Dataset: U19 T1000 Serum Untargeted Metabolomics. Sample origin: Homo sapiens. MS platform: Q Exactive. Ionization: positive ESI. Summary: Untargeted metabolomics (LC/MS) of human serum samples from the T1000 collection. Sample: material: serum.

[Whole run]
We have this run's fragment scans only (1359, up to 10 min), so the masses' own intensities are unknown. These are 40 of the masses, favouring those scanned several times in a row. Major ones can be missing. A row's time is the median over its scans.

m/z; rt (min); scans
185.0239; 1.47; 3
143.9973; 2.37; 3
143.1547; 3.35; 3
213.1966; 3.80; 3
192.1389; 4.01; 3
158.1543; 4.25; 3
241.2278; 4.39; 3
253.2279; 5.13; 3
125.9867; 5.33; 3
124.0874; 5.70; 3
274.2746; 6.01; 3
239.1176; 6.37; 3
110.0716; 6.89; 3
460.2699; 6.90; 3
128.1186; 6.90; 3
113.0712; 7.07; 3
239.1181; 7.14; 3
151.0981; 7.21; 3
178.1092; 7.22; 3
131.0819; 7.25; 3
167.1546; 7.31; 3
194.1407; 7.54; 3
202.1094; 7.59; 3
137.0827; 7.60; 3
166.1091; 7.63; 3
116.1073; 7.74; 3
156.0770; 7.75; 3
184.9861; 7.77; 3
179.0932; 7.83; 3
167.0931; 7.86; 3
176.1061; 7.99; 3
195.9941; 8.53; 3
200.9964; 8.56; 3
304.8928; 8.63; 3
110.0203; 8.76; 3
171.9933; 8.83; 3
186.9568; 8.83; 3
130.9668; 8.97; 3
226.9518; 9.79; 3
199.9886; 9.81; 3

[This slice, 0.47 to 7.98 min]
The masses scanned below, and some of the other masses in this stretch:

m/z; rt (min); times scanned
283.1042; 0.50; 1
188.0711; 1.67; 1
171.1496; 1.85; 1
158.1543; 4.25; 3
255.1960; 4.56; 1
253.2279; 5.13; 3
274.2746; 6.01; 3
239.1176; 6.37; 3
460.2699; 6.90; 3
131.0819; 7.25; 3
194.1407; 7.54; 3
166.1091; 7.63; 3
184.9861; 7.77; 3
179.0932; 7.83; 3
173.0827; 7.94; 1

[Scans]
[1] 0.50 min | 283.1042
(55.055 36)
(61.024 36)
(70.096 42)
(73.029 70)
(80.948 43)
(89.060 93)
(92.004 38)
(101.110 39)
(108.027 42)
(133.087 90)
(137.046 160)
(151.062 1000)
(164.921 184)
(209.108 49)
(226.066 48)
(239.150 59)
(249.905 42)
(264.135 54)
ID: Ion formula C11H15N4O5+; adduct and structure open. Estimated probability 0.97.
Ranked candidates for C11H14N4O5 [M+H]+:
20% 1-Methylinosine, Cn1cnc2c(ncn2C2OC(CO)C(O)C2O)c1=O
15% 6-O-methylinosine, COc1ncnc2c1ncn2C1OC(CO)C(O)C1O
3% Cn1cnc(=O)c2ncn(C3OC(CO)C(O)C3O)c21
3% dehydrocoformycin, O=C1CNC=Nc2c1ncn2C1OC(CO)C(O)C1O
59% none of these
Annotated peaks:
73.029: C3H5O2+
89.060: C4H9O2+
137.046: C5H5N4O+
151.062: C6H7N4O+

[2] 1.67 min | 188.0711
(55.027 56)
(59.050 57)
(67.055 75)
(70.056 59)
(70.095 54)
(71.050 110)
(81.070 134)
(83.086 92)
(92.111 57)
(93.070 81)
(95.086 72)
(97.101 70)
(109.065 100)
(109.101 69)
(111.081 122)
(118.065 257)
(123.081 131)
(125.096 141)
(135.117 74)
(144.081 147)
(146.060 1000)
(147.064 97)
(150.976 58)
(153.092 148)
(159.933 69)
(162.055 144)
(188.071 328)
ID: Ion formula C11H10NO2+; adduct and structure open. Estimated probability 0.99.
Annotated peaks:
67.055: C5H7+
118.065: C8H8N+
144.081: C10H10N+
146.060: C9H8NO+
162.055: C9H8NO2+
188.071: C11H10NO2+ (precursor)

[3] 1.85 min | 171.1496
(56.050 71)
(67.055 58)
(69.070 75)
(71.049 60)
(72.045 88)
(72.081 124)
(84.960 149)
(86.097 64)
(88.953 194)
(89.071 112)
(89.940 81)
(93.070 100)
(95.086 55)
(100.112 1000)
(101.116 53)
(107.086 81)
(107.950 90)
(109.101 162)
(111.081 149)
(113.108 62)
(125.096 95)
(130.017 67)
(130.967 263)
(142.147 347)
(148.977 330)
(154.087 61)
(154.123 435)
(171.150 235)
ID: C9H19N2O+; most likely C9H18N2O as [M+H]+. No structure assigned. Estimated probability 0.94.
Annotated peaks:
56.050: C3H6N+
67.055: C5H7+
69.070: C5H9+
71.049: C4H7O+
72.045: C3H6NO+
72.081: C4H10N+
86.097: C5H12N+
89.071: C3H9N2O+
93.070: C7H9+
95.086: C7H11+
100.112: C6H14N+
107.086: C8H11+
109.101: C8H13+
111.081: C7H11O+
113.108: C6H13N2+
125.096: C8H13O+
154.123: C9H16NO+
171.150: C9H19N2O+ (precursor)

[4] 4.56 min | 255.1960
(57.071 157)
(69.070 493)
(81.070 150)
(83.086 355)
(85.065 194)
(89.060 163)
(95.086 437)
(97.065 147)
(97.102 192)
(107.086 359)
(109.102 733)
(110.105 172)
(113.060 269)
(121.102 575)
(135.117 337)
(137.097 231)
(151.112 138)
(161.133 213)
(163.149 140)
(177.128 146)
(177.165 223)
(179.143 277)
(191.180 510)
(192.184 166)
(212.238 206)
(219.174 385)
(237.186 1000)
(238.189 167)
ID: Ion formula C15H27O3+; adduct and structure open. Estimated probability 1.00.
Annotated peaks:
57.071: C4H9+
69.070: C5H9+
81.070: C6H9+
83.086: C6H11+
85.065: C5H9O+
95.086: C7H11+
97.065: C6H9O+
97.102: C7H13+
107.086: C8H11+
109.102: C8H13+
113.060: C6H9O2+
121.102: C9H13+
135.117: C10H15+
137.097: C9H13O+
151.112: C10H15O+
161.133: C12H17+
163.149: C12H19+
177.128: C12H17O+
177.165: C13H21+
179.143: C12H19O+
191.180: C14H23+
219.174: C15H23O+
237.186: C15H25O2+

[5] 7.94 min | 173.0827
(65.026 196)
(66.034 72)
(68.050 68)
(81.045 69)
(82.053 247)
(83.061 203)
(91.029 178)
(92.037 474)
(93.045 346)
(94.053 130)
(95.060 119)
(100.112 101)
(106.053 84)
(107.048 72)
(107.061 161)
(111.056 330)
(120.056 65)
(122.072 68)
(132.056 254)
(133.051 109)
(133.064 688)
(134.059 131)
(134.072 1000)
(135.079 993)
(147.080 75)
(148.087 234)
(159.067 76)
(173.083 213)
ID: Tentative composition C9H9N4+. May be an in-source fragment. Estimated probability 0.89.
Annotated peaks:
65.026: C4H3N+•
66.034: C4H4N+
68.050: C4H6N+
81.045: C4H5N2+
91.029: C5H3N2+
92.037: C5H4N2+•
93.045: C5H5N2+
94.053: C5H6N2+•
95.060: C5H7N2+
107.061: C6H7N2+
120.056: C6H6N3+
132.056: C7H6N3+
133.051: C6H5N4+
133.064: C7H7N3+•
134.059: C6H6N4+•
134.072: C7H8N3+
159.067: C8H7N4+
173.083: C9H9N4+ (precursor)

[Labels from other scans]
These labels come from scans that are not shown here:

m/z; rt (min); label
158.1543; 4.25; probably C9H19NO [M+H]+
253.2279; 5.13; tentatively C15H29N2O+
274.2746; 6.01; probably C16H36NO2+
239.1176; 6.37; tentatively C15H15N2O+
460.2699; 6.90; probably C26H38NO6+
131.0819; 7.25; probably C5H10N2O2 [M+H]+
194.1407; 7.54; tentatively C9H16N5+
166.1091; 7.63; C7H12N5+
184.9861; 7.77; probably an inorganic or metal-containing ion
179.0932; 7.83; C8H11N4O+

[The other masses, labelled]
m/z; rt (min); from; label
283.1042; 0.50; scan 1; C11H15N4O5+
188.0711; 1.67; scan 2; C11H10NO2+
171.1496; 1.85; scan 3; probably C9H18N2O [M+H]+
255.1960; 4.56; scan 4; C15H27O3+
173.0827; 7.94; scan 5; tentatively C9H9N4+